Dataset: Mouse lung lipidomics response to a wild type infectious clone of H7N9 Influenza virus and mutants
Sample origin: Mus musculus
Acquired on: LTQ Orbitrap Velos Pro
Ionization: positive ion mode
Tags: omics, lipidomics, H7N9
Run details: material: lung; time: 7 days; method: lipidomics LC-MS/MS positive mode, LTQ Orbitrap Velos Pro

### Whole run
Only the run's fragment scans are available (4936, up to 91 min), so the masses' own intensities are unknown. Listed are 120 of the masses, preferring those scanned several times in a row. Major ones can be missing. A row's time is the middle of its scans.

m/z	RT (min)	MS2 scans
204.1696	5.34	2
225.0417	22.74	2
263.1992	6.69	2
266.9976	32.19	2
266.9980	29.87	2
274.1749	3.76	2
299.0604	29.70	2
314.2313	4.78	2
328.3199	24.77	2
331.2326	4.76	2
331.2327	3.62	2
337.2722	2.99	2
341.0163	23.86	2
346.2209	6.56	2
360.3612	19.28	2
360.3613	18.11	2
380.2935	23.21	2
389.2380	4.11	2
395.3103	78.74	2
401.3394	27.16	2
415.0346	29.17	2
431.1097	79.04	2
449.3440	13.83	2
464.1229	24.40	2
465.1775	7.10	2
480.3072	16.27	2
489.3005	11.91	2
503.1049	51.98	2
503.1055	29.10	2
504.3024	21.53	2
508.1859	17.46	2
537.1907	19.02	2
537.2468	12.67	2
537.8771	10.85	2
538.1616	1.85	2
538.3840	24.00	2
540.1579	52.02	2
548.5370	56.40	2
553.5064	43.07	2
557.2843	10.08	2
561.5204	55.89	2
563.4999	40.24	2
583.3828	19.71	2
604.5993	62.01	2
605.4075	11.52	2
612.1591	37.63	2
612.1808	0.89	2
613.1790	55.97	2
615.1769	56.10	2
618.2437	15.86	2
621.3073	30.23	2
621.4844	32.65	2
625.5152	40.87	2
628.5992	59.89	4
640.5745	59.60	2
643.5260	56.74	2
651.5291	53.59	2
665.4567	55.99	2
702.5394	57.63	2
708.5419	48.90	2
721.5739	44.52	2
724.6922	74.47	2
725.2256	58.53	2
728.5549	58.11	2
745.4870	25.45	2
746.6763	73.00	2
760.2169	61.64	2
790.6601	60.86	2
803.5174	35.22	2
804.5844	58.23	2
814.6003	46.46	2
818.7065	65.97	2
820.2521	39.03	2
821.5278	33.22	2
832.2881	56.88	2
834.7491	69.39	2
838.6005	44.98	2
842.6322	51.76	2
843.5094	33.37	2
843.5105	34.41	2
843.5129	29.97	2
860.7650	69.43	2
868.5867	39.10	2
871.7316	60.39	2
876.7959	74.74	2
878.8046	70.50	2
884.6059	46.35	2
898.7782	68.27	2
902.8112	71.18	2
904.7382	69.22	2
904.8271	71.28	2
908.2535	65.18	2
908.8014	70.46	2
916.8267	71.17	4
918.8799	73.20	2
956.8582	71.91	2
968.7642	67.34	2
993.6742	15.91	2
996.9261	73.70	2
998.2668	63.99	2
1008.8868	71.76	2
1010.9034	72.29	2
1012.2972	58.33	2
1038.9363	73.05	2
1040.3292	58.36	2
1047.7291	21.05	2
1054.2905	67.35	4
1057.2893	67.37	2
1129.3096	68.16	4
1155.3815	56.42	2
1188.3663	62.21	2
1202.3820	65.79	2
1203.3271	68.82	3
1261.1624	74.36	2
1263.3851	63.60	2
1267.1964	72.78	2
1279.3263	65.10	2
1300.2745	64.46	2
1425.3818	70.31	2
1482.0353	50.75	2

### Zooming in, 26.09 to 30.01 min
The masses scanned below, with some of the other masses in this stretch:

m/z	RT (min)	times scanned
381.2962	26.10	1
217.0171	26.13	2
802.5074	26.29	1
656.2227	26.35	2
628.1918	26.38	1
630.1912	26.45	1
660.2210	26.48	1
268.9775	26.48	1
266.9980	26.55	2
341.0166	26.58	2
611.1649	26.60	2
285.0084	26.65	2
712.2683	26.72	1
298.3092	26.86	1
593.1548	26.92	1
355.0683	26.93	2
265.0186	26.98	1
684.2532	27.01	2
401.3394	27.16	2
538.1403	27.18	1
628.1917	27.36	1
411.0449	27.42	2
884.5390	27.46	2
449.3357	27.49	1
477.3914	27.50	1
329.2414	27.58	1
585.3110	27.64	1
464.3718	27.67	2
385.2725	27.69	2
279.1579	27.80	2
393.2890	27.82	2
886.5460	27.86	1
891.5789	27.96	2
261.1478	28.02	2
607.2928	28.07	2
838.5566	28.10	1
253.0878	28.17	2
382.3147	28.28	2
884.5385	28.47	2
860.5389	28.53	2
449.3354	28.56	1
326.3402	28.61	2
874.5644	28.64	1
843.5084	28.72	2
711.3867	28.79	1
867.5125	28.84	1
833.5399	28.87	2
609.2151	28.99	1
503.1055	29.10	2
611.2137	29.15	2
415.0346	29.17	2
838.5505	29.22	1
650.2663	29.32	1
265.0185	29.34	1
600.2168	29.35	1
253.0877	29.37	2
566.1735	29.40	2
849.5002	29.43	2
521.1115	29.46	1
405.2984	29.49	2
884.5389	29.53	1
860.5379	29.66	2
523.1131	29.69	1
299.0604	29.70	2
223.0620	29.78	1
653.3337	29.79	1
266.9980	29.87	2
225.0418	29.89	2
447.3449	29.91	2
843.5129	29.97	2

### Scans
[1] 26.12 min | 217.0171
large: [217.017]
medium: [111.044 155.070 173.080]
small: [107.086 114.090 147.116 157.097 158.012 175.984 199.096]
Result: By mass alone: 111.044 C6H7O2+.

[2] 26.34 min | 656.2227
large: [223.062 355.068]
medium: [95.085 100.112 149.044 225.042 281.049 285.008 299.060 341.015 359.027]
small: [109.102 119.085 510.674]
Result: Likely siloxane background ion. Estimated probability 0.95.

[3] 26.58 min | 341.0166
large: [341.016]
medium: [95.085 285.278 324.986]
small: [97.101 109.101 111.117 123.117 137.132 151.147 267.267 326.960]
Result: By mass alone: 123.117 C9H15+, 111.117 C8H15+, 109.101 C8H13+, 97.101 C7H13+, 95.085 C7H11+.

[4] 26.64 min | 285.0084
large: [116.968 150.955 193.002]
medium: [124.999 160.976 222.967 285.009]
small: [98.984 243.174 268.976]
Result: Likely inorganic or metal-containing ion. Estimated probability 0.80.

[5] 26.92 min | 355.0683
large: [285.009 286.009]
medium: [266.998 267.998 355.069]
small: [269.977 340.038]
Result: Likely siloxane background ion. This scan alone may not settle the call. Estimated probability 0.93.

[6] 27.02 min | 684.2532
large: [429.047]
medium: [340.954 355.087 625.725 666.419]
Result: Likely siloxane background ion. This scan alone may not settle the call. Estimated probability 0.93.

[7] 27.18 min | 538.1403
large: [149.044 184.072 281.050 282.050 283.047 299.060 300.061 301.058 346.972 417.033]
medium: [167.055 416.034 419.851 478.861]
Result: Unassigned.

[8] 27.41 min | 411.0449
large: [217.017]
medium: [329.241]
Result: Likely inorganic or metal-containing ion. This scan alone may not settle the call. Estimated probability 0.78.

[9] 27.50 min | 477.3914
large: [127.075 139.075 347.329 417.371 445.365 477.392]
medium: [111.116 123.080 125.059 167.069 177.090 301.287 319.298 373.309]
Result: Peaks explained: 139.075 C8H11O2+, 127.075 C7H11O2+. Ion formula C30H53O4+; adduct and structure open. Estimated probability 0.99.

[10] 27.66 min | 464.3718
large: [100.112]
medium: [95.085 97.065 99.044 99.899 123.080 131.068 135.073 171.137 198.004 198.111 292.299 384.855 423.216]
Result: Best ion formula, uncertain: C28H50NO4+. This scan alone may not settle the call. Estimated probability 0.74.

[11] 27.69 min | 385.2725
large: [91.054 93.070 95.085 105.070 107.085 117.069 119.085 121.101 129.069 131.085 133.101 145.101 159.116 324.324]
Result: Fragments: 105.070 C8H9+, 93.070 C7H9+, 91.054 C7H7+. Ion formula C25H37O3+; adduct and structure open. Estimated probability 1.00.

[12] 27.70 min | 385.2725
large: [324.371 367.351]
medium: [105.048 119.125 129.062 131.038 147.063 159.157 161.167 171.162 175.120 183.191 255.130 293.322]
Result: Ion formula C25H37O3+; adduct and structure open. This scan alone may not settle the call. Much of the strong signal is not assigned to this ion.

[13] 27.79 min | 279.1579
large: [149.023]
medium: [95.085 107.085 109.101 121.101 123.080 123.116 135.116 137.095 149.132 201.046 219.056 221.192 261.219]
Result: Ion C16H23O4+, likely [M+H]+ of C16H22O4; structure open. Estimated probability 0.95. Likely class: Benzene and substituted derivatives.
Structure candidates for C16H22O4 [M+H]+, most likely first: Dibutyl phthalate, CCCCOC(=O)c1ccccc1C(=O)OCCCC (0.20); Diisobutyl phthalate, CC(C)COC(=O)c1ccccc1C(=O)OCC(C)C (0.11); MEHP, CCCCC(CC)COC(=O)c1ccccc1C(=O)O (0.06); Octyl hydrogen phthalate, CCCCCCCCOC(=O)c1ccccc1C(=O)O (0.04); other (0.59)

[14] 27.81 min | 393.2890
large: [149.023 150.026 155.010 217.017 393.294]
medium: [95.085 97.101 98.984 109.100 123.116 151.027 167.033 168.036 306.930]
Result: By mass alone: 123.116 C9H15+, 109.100 C8H13+, 97.101 C7H13+, 95.085 C7H11+.

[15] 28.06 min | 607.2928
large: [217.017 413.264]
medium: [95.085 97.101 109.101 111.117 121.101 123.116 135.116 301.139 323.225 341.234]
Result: By mass alone: 135.116 C10H15+, 123.116 C9H15+, 109.101 C8H13+, 97.101 C7H13+, 95.085 C7H11+.

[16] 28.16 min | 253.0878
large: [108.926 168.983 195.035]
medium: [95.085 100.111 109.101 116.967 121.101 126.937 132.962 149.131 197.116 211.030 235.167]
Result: By mass alone: 149.131 C11H17+, 121.101 C9H13+, 109.101 C8H13+, 95.085 C7H11+.

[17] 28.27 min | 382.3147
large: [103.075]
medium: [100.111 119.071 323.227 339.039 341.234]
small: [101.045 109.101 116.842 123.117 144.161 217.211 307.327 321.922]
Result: By mass alone: 119.071 C5H11O3+, 103.075 C5H11O2+, 100.111 C6H14N+.

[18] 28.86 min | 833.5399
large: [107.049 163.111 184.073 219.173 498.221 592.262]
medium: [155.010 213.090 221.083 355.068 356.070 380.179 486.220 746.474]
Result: By mass alone: 163.111 C11H15O+, 107.049 C7H7O+.

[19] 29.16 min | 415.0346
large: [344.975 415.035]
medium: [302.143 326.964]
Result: Likely inorganic or metal-containing ion. Estimated probability 0.80.

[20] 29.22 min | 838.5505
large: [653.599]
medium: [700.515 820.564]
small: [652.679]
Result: Best ion formula, uncertain: C46H79NO10P+. The selected precursor is its M+2 isotope peak.

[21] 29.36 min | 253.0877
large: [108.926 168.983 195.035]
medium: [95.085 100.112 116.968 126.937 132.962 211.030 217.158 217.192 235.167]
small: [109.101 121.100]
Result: By mass alone: 95.085 C7H11+.

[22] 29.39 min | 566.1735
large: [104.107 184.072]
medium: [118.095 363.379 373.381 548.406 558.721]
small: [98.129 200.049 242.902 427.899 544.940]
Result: By mass alone: 104.107 C5H14NO+. Commonly read as 104.107 (choline), though other structures fit. Ranked ion formulas (unconfirmed): C28H28N3O10+, score 0.08.

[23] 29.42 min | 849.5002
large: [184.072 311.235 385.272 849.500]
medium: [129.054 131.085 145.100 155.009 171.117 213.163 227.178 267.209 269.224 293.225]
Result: By mass alone: 145.100 C11H13+, 131.085 C10H11+, 129.054 C6H9O3+.

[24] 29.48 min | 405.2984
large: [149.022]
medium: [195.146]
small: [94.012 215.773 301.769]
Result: Ranked ion formulas (unconfirmed): C25H41O4+, score 0.52. The first would be C25H40O4 as [M+H]+.

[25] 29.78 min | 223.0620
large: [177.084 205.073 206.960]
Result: Likely siloxane background ion. This scan alone may not settle the call. Estimated probability 0.88.

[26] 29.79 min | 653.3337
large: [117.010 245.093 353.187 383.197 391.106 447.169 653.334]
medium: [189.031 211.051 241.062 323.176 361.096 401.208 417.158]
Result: Best ion formula, uncertain: C34H55O8P2+. Estimated probability 0.57.

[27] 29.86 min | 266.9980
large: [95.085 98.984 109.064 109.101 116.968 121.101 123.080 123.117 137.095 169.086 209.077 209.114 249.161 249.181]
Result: No confident match or formula.

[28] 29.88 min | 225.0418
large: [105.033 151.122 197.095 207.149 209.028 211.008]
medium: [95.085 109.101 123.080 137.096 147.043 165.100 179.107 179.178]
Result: Unassigned.

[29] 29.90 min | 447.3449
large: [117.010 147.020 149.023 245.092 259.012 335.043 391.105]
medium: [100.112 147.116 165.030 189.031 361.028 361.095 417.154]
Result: Best ion formula, uncertain: C28H47O4+. Another ion of the same compound would help confirm this.

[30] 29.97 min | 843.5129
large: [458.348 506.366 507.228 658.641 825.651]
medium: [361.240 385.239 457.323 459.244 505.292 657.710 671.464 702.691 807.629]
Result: Best ion formula, uncertain: C48H76O10P+. Another ion of the same compound would help confirm this. Much of the strong signal is not assigned to this ion.

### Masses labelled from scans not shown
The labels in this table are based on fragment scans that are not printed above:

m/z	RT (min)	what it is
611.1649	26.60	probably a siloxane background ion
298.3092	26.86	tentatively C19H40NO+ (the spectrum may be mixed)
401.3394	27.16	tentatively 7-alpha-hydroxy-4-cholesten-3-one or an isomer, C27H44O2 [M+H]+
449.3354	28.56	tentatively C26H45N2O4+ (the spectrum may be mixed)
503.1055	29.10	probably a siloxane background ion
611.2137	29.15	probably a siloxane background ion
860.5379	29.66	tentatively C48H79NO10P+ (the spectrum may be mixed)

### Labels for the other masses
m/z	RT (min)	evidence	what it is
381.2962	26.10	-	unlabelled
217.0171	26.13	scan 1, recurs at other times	unlabelled (perhaps background, or a peak's tail)
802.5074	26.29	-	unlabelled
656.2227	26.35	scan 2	probably a siloxane background ion
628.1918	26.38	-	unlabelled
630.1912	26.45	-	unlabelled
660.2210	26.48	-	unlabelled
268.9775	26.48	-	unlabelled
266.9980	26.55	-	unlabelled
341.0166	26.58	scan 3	unlabelled
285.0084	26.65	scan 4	probably an inorganic or metal-containing ion
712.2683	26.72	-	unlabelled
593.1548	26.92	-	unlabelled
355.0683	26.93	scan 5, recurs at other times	probably a siloxane background ion (perhaps background, or a peak's tail)
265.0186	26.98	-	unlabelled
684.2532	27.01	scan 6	probably a siloxane background ion
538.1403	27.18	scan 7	unlabelled
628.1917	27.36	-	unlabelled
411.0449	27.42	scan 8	probably an inorganic or metal-containing ion
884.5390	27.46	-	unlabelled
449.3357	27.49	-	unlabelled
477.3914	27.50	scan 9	C30H53O4+
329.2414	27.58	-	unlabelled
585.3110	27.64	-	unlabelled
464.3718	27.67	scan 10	tentatively C28H50NO4+
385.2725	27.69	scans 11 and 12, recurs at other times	C25H37O3+ (perhaps background, or a peak's tail)
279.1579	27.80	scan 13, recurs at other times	probably C16H22O4 [M+H]+ (perhaps background, or a peak's tail)
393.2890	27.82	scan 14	unlabelled
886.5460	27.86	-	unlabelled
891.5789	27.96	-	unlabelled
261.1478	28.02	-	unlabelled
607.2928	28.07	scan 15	unlabelled
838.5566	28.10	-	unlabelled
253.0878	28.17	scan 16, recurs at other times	unlabelled (perhaps background, or a peak's tail)
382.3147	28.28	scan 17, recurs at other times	unlabelled (perhaps background, or a peak's tail)
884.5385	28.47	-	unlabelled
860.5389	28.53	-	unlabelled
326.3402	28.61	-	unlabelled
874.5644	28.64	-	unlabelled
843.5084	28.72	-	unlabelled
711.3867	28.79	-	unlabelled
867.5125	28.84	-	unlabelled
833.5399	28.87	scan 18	unlabelled
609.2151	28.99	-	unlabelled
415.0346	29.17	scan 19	probably an inorganic or metal-containing ion
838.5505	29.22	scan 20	perhaps an isotope peak of C46H79NO10P+
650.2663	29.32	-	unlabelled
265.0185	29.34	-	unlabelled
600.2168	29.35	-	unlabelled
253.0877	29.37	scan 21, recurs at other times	unlabelled (perhaps background, or a peak's tail)
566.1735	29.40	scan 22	unlabelled
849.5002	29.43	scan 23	unlabelled
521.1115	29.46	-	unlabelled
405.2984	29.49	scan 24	unlabelled
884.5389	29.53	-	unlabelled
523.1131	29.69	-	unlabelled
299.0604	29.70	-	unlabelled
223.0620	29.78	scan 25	probably a siloxane background ion
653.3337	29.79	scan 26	tentatively C34H55O8P2+
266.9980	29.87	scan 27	unlabelled
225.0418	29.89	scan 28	unlabelled
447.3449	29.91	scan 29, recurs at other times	tentatively C28H47O4+ (perhaps background, or a peak's tail)
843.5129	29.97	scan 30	tentatively C48H76O10P+ (the spectrum may be mixed)